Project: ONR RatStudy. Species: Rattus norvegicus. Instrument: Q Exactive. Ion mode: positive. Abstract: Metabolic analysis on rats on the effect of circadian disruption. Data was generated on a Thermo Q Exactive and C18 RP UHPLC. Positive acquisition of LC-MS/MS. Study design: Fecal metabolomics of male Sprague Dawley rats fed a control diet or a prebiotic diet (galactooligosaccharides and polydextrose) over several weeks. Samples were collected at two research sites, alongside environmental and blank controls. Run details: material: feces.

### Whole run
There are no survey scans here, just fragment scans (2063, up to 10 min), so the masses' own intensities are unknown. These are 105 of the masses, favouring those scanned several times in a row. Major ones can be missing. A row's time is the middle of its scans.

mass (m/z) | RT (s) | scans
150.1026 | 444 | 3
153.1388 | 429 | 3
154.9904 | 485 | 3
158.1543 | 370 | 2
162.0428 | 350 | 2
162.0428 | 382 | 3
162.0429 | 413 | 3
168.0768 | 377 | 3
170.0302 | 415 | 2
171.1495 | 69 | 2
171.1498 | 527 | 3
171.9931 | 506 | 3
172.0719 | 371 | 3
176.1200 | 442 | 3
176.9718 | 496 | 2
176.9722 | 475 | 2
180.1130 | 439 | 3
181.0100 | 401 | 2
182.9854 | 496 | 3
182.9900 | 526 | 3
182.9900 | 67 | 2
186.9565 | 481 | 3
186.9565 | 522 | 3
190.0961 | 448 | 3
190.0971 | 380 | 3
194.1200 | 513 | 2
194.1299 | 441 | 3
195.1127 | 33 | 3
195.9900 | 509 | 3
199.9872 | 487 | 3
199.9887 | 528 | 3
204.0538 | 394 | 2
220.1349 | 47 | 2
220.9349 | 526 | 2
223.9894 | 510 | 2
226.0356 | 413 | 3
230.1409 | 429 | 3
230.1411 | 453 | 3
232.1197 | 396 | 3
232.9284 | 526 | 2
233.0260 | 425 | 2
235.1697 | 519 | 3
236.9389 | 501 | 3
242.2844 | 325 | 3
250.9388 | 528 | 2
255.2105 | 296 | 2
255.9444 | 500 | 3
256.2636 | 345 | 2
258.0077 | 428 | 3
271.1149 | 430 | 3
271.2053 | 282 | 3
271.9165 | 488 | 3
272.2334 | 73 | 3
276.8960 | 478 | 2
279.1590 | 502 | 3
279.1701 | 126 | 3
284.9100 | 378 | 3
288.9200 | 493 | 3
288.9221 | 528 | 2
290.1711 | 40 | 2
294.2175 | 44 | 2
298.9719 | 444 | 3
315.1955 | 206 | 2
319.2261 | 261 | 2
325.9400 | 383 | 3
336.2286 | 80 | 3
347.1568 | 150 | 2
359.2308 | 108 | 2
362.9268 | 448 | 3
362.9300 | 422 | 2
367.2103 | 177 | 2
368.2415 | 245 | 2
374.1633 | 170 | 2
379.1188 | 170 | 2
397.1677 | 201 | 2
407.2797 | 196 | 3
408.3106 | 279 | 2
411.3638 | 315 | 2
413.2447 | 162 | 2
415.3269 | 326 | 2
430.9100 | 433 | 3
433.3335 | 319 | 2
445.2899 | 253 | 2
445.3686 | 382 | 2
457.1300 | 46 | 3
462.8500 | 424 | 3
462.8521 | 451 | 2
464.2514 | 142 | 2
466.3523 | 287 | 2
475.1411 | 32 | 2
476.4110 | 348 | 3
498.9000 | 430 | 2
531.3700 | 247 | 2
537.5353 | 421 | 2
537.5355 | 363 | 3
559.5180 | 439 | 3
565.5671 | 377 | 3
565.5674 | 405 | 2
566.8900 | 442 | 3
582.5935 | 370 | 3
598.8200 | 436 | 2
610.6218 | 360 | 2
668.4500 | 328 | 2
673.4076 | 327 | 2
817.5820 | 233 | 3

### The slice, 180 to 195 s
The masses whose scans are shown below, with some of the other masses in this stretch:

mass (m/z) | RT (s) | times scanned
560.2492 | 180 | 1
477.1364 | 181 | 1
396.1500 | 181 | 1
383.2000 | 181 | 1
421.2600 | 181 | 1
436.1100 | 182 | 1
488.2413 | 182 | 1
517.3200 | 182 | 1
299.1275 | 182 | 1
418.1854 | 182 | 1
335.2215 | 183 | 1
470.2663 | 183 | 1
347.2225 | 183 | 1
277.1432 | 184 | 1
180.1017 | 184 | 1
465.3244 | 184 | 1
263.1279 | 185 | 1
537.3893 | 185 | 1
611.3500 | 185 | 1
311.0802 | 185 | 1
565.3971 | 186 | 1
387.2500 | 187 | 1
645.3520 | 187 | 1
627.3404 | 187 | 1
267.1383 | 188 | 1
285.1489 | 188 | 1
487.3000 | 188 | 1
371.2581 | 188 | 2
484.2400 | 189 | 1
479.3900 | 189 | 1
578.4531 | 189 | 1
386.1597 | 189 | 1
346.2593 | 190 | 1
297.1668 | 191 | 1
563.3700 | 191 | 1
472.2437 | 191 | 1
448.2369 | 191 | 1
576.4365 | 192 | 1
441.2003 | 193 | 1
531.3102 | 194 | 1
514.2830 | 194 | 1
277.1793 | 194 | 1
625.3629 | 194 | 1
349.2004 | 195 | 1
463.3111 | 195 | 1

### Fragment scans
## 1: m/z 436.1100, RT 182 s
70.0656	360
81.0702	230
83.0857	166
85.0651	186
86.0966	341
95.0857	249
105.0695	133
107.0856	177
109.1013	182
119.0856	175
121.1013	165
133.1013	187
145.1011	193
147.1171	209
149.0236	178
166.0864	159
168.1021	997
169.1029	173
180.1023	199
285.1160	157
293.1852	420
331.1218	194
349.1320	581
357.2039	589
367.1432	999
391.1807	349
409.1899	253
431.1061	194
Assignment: Small ions: 147.1171 C11H15+, 145.1011 C11H13+, 133.1013 C10H13+, 121.1013 C9H13+, 119.0856 C9H11+, 109.1013 C8H13+, 107.0856 C8H11+, 105.0695 C8H9+, 95.0857 C7H11+, 86.0966 C5H12N+, 83.0857 C6H11+, 81.0702 C6H9+, 70.0656 C4H8N+. Possible markers: 86.0966 (leucine or isoleucine immonium), 70.0656 (proline immonium). No confident formula. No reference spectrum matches.

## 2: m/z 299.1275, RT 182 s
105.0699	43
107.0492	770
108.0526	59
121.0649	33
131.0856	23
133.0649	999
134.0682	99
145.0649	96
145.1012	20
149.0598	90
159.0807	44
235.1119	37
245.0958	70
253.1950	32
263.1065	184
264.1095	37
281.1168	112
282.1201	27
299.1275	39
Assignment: [M+H]+, C18H18O4, O=C1OCC(Cc2cccc(O)c2)C1Cc1cccc(O)c1, Enterolactone [level 2] Isomers are not excluded. Compound class: Furanoid lignans.
Peaks:
  105.0699 C8H9+
  107.0492 C7H7O+
  121.0649 C8H9O+
  133.0649 C9H9O+
  145.0649 C10H9O+
  149.0598 C9H9O2+
  159.0807 C11H11O+
  235.1119 C17H15O+ (loss of CH2O2 + H2O)
  245.0958 C18H13O+ (loss of 3 H2O)
  263.1065 C18H15O2+ (loss of 2 H2O)
  281.1168 C18H17O3+ (loss of H2O)
  299.1275 precursor

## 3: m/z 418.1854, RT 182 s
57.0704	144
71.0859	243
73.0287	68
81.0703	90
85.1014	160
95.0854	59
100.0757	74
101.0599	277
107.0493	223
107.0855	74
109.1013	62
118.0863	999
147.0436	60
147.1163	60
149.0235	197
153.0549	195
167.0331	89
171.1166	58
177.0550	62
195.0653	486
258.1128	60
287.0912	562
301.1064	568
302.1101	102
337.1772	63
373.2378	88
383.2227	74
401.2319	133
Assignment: Small ions: 171.1166 C13H15+, 118.0863 C5H12NO2+, 109.1013 C8H13+, 107.0855 C8H11+, 95.0854 C7H11+, 85.1014 C6H13+, 81.0703 C6H9+, 73.0287 C3H5O2+, 71.0859 C5H11+, 57.0704 C4H9+. Tentative formulas, best first: C22H28NO7+, score 0.40. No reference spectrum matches.

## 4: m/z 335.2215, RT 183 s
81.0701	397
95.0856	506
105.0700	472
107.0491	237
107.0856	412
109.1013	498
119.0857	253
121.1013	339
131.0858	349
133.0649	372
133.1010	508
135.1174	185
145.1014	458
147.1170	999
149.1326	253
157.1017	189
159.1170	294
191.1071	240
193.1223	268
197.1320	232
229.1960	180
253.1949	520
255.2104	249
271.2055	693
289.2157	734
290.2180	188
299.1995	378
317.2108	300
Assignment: The ion is C20H31O4+.
Peaks:
  81.0701 C6H9+
  95.0856 C7H11+
  105.0700 C8H9+
  107.0491 C7H7O+
  107.0856 C8H11+
  109.1013 C8H13+
  119.0857 C9H11+
  121.1013 C9H13+
  131.0858 C10H11+
  133.0649 C9H9O+
  133.1010 C10H13+
  135.1174 C10H15+
  145.1014 C11H13+
  147.1170 C11H15+
  149.1326 C11H17+
  157.1017 C12H13+
  159.1170 C12H15+
  191.1071 C12H15O2+
  193.1223 C12H17O2+
  229.1960 C17H25+
  253.1949 C19H25+
  255.2104 C19H27+ (loss of CH4O4)
  271.2055 C19H27O+ (loss of CH2O2 + H2O)
  289.2157 C19H29O2+ (loss of CH2O2)
  299.1995 C20H27O2+ (loss of 2 H2O)
  317.2108 C20H29O3+ (loss of H2O)

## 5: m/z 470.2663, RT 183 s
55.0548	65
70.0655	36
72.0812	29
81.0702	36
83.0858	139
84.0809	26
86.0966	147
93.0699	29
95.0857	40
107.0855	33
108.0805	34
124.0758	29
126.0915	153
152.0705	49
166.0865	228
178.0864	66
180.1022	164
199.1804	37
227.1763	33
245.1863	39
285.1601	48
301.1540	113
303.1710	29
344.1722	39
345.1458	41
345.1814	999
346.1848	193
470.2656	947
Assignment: Small ions: 86.0966 C5H12N+, 83.0858 C6H11+, 55.0548 C4H7+. No confident formula. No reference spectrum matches.

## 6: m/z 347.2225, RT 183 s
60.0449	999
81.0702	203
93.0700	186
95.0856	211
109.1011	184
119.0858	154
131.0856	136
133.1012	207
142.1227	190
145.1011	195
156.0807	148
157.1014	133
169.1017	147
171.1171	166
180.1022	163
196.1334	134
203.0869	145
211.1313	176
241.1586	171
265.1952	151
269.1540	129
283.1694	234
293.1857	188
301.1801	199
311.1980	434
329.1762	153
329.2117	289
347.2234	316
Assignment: The ion is C21H31O4+.
Peaks:
  81.0702 C6H9+
  93.0700 C7H9+
  95.0856 C7H11+
  109.1011 C8H13+
  119.0858 C9H11+
  131.0856 C10H11+
  133.1012 C10H13+
  145.1011 C11H13+
  157.1014 C12H13+
  169.1017 C13H13+
  171.1171 C13H15+
  241.1586 C17H21O+
  265.1952 C20H25+
  269.1540 C18H21O2+
  283.1694 C19H23O2+
  301.1801 C19H25O3+ (loss of C2H6O)
  329.2117 C21H29O3+ (loss of H2O)
  347.2234 precursor
Structure candidates, most likely first:
  Tetrahydrocortisone, CC12CCC(O)CC1CCC1C2C(=O)CC2(C)C1CCC2(O)C(=O)CO as [M+H-H2O]+ 20%
  C=C1C(=O)C23C4CC5C(C)(C)CCCC5(C(C)O4)C2C(O)CC1C3O as [M+H]+ 6%
  not listed 74%

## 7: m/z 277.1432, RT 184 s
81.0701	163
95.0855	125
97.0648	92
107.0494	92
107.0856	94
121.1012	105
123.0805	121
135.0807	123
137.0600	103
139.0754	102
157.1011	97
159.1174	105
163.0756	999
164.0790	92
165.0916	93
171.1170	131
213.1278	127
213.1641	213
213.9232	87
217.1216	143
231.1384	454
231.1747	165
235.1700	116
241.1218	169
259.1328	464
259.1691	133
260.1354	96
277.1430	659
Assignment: The ion is C16H21O4+.
Peaks:
  81.0701 C6H9+
  95.0855 C7H11+
  97.0648 C6H9O+
  107.0494 C7H7O+
  107.0856 C8H11+
  121.1012 C9H13+
  123.0805 C8H11O+
  135.0807 C9H11O+
  137.0600 C8H9O2+
  139.0754 C8H11O2+
  157.1011 C12H13+
  159.1174 C12H15+
  163.0756 C10H11O2+
  165.0916 C10H13O2+
  171.1170 C13H15+
  213.1278 C15H17O+ (loss of CH2O2 + H2O)
  217.1216 C14H17O2+ (loss of C2H4O2)
  231.1384 C15H19O2+ (loss of CH2O2)
  241.1218 C16H17O2+ (loss of 2 H2O)
  259.1328 C16H19O3+ (loss of H2O)
  277.1430 precursor

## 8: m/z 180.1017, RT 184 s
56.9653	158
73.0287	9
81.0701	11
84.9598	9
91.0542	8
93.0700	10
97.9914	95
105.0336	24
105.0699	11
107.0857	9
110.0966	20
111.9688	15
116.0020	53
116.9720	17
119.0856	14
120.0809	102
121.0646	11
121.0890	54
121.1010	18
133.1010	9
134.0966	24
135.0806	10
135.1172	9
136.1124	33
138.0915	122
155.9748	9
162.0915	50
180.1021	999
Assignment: The ion is C10H14NO2+. May be an in-source fragment.
Peaks:
  73.0287 C3H5O2+
  81.0701 C6H9+ (loss of C4H5NO2)
  91.0542 C7H7+ (loss of C3H7NO2)
  93.0700 C7H9+ (loss of C3H5NO2)
  105.0336 C7H5O+ (loss of C3H9NO)
  105.0699 C8H9+ (loss of C2H5NO2)
  107.0857 C8H11+ (loss of C2H3NO2)
  110.0966 C7H12N+ (loss of C3H2O2)
  119.0856 C9H11+ (loss of CH3NO2)
  120.0809 C8H10N+ (loss of C2H4O2)
  121.0646 C8H9O+ (loss of C2H5NO)
  121.0890 C8H11N+•
  121.1010 C9H13+ (loss of CHNO2)
  134.0966 C9H12N+ (loss of CH2O2)
  135.0806 C9H11O+ (loss of CH3NO)
  136.1124 C9H14N+ (loss of CO2)
  138.0915 C8H12NO+ (loss of C2H2O)
  162.0915 C10H12NO+ (loss of H2O)
  180.1021 precursor

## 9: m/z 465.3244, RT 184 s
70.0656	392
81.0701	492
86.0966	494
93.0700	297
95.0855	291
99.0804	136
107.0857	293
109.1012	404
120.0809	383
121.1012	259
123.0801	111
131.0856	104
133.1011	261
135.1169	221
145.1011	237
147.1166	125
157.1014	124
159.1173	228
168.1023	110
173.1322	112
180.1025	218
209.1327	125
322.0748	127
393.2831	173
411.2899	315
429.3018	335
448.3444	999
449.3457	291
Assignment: Losses from the precursor: 2 H2O to 429.3018. Small ions: 159.1173 C12H15+, 157.1014 C12H13+, 147.1166 C11H15+, 145.1011 C11H13+, 135.1169 C10H15+, 133.1011 C10H13+, 131.0856 C10H11+, 121.1012 C9H13+, 120.0809 C8H10N+, 109.1012 C8H13+, 107.0857 C8H11+, 95.0855 C7H11+, 93.0700 C7H9+, 86.0966 C5H12N+, 81.0701 C6H9+, 70.0656 C4H8N+. Possible markers: 120.0809 (phenylalanine immonium), 86.0966 (leucine or isoleucine immonium), 70.0656 (proline immonium). No confident formula. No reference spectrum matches.

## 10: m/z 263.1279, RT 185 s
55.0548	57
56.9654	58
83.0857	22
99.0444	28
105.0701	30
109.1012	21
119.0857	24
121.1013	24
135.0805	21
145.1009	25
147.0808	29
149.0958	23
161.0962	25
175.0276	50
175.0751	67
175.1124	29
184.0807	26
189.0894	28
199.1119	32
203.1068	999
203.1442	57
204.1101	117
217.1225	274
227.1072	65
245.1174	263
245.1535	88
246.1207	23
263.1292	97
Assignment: The ion is C15H19O4+.
Peaks:
  55.0548 C4H7+
  175.0751 C11H11O2+ (loss of C4H8O2)
  203.1068 C13H15O2+ (loss of C2H4O2)
  217.1225 C14H17O2+ (loss of CH2O2)
  227.1072 C15H15O2+ (loss of 2 H2O)
  245.1174 C15H17O3+ (loss of H2O)
  263.1292 precursor

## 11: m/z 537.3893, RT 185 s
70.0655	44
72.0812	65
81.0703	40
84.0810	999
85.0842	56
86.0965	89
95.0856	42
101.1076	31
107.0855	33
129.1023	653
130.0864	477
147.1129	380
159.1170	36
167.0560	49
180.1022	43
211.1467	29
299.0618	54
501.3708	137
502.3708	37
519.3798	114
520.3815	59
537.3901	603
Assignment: C30H53N2O6+; most likely C30H52N2O6 as [M+H]+. No structure assigned. Class: Steroids and steroid derivatives.
Peaks:
  70.0655 C4H8N+
  72.0812 C4H10N+
  84.0810 C5H10N+
  86.0965 C5H12N+
  95.0856 C7H11+
  129.1023 C6H13N2O+
  130.0864 C6H12NO2+
  147.1129 C6H15N2O2+
  167.0560 C5H11O6+
  180.1022 C10H14NO2+
  501.3708 C30H49N2O4+ (loss of 2 H2O)
  519.3798 C30H51N2O5+ (loss of H2O)
  537.3901 precursor
Structure candidates for C30H52N2O6 [M+H]+, most likely first:
  Lys-bMCA, CC(CCC(=O)NC(CCCCN)C(=O)O)C1CCC2C3C(O)C(O)C4CC(O)CCC4(C)C3CCC12C (in silico) 7%
  Lys-CA, CC(CCC(=O)NC(CCCCN)C(=O)O)C1CCC2C3C(O)CC4CC(O)CCC4(C)C3CC(O)C12C 5%
  not listed 88%

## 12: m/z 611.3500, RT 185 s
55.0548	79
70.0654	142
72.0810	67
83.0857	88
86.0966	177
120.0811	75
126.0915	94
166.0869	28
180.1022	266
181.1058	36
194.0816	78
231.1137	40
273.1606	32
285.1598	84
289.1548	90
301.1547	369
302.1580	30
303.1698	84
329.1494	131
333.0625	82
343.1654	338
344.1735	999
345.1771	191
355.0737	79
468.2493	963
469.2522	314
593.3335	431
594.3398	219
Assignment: C33H47N4O7+; most likely C33H46N4O7 as [M+H]+. No structure assigned. Class: Tetrapyrroles and derivatives.
Peaks:
  55.0548 C4H7+
  70.0654 C4H8N+
  72.0810 C4H10N+
  83.0857 C6H11+
  86.0966 C5H12N+
  120.0811 C8H10N+
  126.0915 C7H12NO+
  180.1022 C10H14NO2+
  194.0816 C10H12NO3+
  285.1598 C17H21N2O2+
  289.1548 C16H21N2O3+
  301.1547 C17H21N2O3+
  303.1698 C17H23N2O3+
  329.1494 C18H21N2O4+
  333.0625 C17H9N4O4+
  343.1654 C19H23N2O4+
  468.2493 C26H34N3O5+
  593.3335 C33H45N4O6+ (loss of H2O)
  594.3398 C33H46N4O6+•

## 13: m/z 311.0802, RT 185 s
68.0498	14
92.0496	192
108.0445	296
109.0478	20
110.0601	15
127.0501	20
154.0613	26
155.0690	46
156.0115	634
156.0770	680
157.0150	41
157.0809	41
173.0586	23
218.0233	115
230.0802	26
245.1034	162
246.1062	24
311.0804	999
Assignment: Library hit: Sulfadimethoxine; C12H14N4O4S; [M+H]+; c1cc(N)ccc1S(=O)(=O)Nc1cc(OC)nc(OC)n1. The spectrum does not separate it from Sulfadoxine (COc1ncnc(NS(=O)(=O)c2ccc(N)cc2)c1OC). Belongs to Benzene and substituted derivatives.
Peaks:
  92.0496 C6H6N+
  108.0445 C6H6NO+
  110.0601 C6H8NO+
  127.0501 C5H7N2O2+
  154.0613 C6H8N3O2+
  156.0115 C6H6NO2S+
  156.0770 C6H10N3O2+
  218.0233 C6H8N3O4S+ (loss of C6H7N)
  245.1034 C12H13N4O2+ (loss of H2O2S)
  311.0804 precursor

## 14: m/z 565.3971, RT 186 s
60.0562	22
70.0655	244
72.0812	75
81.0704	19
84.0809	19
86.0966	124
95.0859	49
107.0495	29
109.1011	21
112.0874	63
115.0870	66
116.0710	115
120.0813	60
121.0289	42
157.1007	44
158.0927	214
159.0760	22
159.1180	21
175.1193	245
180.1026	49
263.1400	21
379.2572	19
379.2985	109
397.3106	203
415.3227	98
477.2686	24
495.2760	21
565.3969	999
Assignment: Likely Arg-CA, CC(CCC(=O)NC(CCCNC(=N)N)C(=O)O)C1CCC2C3C(O)CC4CC(O)CCC4(C)C3CC(O)C12C or a close isomer (C30H52N4O6, [M+H]+). Class: Steroids and steroid derivatives.
Peaks:
  70.0655 C4H8N+
  72.0812 C4H10N+
  81.0704 C6H9+
  84.0809 C5H10N+
  86.0966 C5H12N+
  95.0859 C7H11+
  107.0495 C7H7O+
  109.1011 C8H13+
  112.0874 C5H10N3+
  115.0870 C5H11N2O+
  116.0710 C5H10NO2+
  120.0813 C8H10N+
  121.0289 C7H5O2+
  157.1007 C12H13+
  158.0927 C6H12N3O2+
  159.0760 C6H11N2O3+
  159.1180 C12H15+
  175.1193 C6H15N4O2+
  180.1026 C10H14NO2+
  263.1400 C14H19N2O3+
  397.3106 C27H41O2+
  415.3227 C27H43O3+
  565.3969 precursor

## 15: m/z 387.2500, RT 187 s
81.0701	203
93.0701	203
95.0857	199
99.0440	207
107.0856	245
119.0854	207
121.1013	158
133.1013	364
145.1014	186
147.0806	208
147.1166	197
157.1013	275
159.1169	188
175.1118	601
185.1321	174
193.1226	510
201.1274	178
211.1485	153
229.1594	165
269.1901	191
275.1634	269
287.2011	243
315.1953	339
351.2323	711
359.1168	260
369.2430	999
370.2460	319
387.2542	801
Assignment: The ion is C24H35O4+. Class: Steroids and steroid derivatives.
Peaks:
  81.0701 C6H9+
  93.0701 C7H9+
  95.0857 C7H11+
  99.0440 C5H7O2+
  107.0856 C8H11+
  119.0854 C9H11+
  121.1013 C9H13+
  133.1013 C10H13+
  145.1014 C11H13+
  147.0806 C10H11O+
  147.1166 C11H15+
  157.1013 C12H13+
  159.1169 C12H15+
  175.1118 C12H15O+
  185.1321 C14H17+
  193.1226 C12H17O2+
  201.1274 C14H17O+
  211.1485 C16H19+
  229.1594 C16H21O+
  269.1901 C19H25O+
  275.1634 C17H23O3+
  287.2011 C19H27O2+
  315.1953 C20H27O3+ (loss of C4H8O)
  351.2323 C24H31O2+ (loss of 2 H2O)
  369.2430 C24H33O3+ (loss of H2O)
  387.2542 precursor

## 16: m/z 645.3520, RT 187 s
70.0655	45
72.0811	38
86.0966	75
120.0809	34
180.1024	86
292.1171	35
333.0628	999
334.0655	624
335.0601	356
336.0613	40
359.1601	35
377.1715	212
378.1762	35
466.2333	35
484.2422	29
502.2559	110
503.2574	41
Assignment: Tentative composition C33H49N4O9+. This scan alone may not settle the call.
Peaks:
  70.0655 C4H8N+
  86.0966 C5H12N+
  180.1024 C10H14NO2+
  377.1715 C19H25N2O6+

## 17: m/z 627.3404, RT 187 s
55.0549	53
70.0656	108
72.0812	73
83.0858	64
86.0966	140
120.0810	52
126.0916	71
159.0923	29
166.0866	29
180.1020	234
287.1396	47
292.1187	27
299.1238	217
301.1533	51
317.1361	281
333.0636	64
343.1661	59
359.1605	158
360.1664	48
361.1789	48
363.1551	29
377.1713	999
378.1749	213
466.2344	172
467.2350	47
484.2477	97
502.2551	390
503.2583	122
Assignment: C33H47N4O8+; most likely C33H46N4O8 as [M+H]+. No structure assigned.
Peaks:
  55.0549 C4H7+
  70.0656 C4H8N+
  72.0812 C4H10N+
  83.0858 C6H11+
  86.0966 C5H12N+
  120.0810 C8H10N+
  126.0916 C7H12NO+
  180.1020 C10H14NO2+
  287.1396 C16H19N2O3+
  299.1238 C13H19N2O6+
  301.1533 C17H21N2O3+
  317.1361 C13H21N2O7+
  343.1661 C19H23N2O4+
  359.1605 C19H23N2O5+
  361.1789 C24H25O3+
  377.1713 C19H25N2O6+
  466.2344 C26H32N3O5+
  502.2551 C26H36N3O7+

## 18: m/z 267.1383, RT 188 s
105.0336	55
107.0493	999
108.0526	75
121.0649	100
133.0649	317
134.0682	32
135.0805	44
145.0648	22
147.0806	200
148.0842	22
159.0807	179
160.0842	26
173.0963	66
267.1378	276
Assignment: Tentative composition C18H19O2+.
Peaks:
  105.0336 C7H5O+
  107.0493 C7H7O+
  121.0649 C8H9O+
  133.0649 C9H9O+
  135.0805 C9H11O+
  147.0806 C10H11O+
  159.0807 C11H11O+
  173.0963 C12H13O+ (loss of C6H6O)
  267.1378 precursor
Structure candidates for C18H22O4 [M+H-2H2O]+, most likely first:
  Enterodiol, OCC(Cc1cccc(O)c1)C(CO)Cc1cccc(O)c1 20%
  not listed 80%

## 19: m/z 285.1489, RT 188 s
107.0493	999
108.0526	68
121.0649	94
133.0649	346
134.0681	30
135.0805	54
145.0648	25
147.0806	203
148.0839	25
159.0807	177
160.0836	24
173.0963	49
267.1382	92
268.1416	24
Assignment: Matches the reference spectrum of Enterodiol. Formula C18H22O4, ion [M+H-H2O]+, structure OCC(Cc1cccc(O)c1)C(CO)Cc1cccc(O)c1. Regioisomers cannot be ruled out by MS2. Compound class: Lignans, neolignans and related compounds > Dibenzylbutane lignans.
Peaks:
  107.0493 C7H7O+
  121.0649 C8H9O+
  133.0649 C9H9O+
  135.0805 C9H11O+
  145.0648 C10H9O+
  147.0806 C10H11O+
  159.0807 C11H11O+
  173.0963 C12H13O+
  267.1382 C18H19O2+ (loss of H2O)

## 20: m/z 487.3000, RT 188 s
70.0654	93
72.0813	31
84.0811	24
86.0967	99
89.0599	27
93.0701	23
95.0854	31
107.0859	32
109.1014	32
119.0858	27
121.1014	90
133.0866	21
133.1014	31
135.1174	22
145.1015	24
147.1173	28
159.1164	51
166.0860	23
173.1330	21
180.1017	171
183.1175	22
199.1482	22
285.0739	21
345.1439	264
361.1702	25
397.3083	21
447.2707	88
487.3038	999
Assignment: Tentative composition C25H39N6O4+. This scan alone may not settle the call.
Peaks:
  70.0654 C4H8N+
  72.0813 C4H10N+
  84.0811 C5H10N+
  86.0967 C5H12N+
  93.0701 C7H9+
  95.0854 C7H11+
  107.0859 C8H11+
  109.1014 C8H13+
  119.0858 C9H11+
  121.1014 C9H13+
  133.1014 C10H13+
  135.1174 C10H15+
  145.1015 C11H13+
  147.1173 C11H15+
  159.1164 C12H15+
  166.0860 C9H12NO2+
  173.1330 C13H17+
  180.1017 C10H14NO2+
  183.1175 C14H15+
  199.1482 C15H19+
  345.1439 C16H19N5O4+•
  397.3083 C23H37N6+ (loss of C2H2O4)
  447.2707 C22H35N6O4+ (loss of C3H4)
  487.3038 precursor

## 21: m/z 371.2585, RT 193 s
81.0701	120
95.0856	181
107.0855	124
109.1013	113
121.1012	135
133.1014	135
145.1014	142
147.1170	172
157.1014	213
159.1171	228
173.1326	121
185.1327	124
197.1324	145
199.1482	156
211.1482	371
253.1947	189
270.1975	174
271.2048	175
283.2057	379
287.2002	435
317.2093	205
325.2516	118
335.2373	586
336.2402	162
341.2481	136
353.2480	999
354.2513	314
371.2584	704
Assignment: The ion is C24H35O3+. Class: Steroids and steroid derivatives.
Peaks:
  81.0701 C6H9+
  95.0856 C7H11+
  107.0855 C8H11+
  109.1013 C8H13+
  121.1012 C9H13+
  133.1014 C10H13+
  145.1014 C11H13+
  147.1170 C11H15+
  157.1014 C12H13+
  159.1171 C12H15+
  173.1326 C13H17+
  185.1327 C14H17+
  197.1324 C15H17+
  199.1482 C15H19+
  211.1482 C16H19+
  253.1947 C19H25+
  270.1975 C19H26O+•
  271.2048 C19H27O+
  283.2057 C20H27O+ (loss of C4H8O2)
  287.2002 C19H27O2+ (loss of C5H8O)
  317.2093 C20H29O3+ (loss of C4H6)
  325.2516 C23H33O+ (loss of CH2O2)
  335.2373 C24H31O+ (loss of 2 H2O)
  341.2481 C23H33O2+ (loss of CH2O)
  353.2480 C24H33O2+ (loss of H2O)
  371.2584 precursor

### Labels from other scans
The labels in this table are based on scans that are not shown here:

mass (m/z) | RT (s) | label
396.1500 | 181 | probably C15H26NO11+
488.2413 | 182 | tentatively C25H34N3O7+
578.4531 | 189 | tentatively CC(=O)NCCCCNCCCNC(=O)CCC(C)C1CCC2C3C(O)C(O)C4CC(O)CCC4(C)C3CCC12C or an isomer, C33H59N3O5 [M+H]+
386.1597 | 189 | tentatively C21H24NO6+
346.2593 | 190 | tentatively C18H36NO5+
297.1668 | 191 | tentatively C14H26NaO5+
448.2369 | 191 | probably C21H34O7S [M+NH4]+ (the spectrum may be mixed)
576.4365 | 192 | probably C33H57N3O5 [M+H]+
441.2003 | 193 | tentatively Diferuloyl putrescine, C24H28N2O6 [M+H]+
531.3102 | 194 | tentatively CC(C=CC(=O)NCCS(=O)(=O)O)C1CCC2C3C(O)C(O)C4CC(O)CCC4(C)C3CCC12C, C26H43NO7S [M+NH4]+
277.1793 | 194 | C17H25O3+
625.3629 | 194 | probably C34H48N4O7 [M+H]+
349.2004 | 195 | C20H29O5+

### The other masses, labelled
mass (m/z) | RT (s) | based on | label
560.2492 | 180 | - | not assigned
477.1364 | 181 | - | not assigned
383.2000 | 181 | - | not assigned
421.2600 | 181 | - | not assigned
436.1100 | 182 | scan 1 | not assigned
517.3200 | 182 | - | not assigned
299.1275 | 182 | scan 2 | putatively Enterolactone, C18H18O4 [M+H]+
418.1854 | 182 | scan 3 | not assigned
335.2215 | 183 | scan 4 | C20H31O4+
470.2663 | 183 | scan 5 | not assigned
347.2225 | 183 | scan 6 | C21H31O4+
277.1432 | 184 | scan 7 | C16H21O4+
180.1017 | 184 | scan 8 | C10H14NO2+
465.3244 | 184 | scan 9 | not assigned
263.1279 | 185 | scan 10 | C15H19O4+
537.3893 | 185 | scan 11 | probably C30H52N2O6 [M+H]+
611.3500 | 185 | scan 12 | probably C33H46N4O7 [M+H]+
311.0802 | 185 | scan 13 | putatively Sulfadimethoxine or an isomer, C12H14N4O4S [M+H]+, often an added standard
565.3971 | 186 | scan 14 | likely Arg-CA or an isomer, C30H52N4O6 [M+H]+
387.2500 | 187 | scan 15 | C24H35O4+
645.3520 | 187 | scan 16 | tentatively C33H49N4O9+
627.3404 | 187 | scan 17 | probably C33H46N4O8 [M+H]+
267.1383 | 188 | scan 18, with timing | probably [M+H-2H2O]+ of the molecule that gives 285.1489 (putatively Enterodiol)
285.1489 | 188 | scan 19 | putatively Enterodiol, C18H22O4 [M+H-H2O]+
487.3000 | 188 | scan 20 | tentatively C25H39N6O4+
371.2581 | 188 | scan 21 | C24H35O3+
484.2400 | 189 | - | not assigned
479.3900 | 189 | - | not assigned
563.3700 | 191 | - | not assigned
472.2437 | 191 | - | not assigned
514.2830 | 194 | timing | probably [M+H]+ of the molecule that gives 531.3102 (C26H43NO7S)
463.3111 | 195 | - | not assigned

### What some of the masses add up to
- At 188 s, 2 masses probably come from one molecule, putatively Enterodiol (C18H22O4): 285.1489 [M+H-H2O]+ and 267.1383 [M+H-2H2O]+.
- At 194 s, 2 masses probably come from one molecule, tentatively CC(C=CC(=O)NCCS(=O)(=O)O)C1CCC2C3C(O)C(O)C4CC(O)CCC4(C)C3CCC12C (C26H43NO7S): 531.3102 [M+NH4]+ and 514.2830 [M+H]+.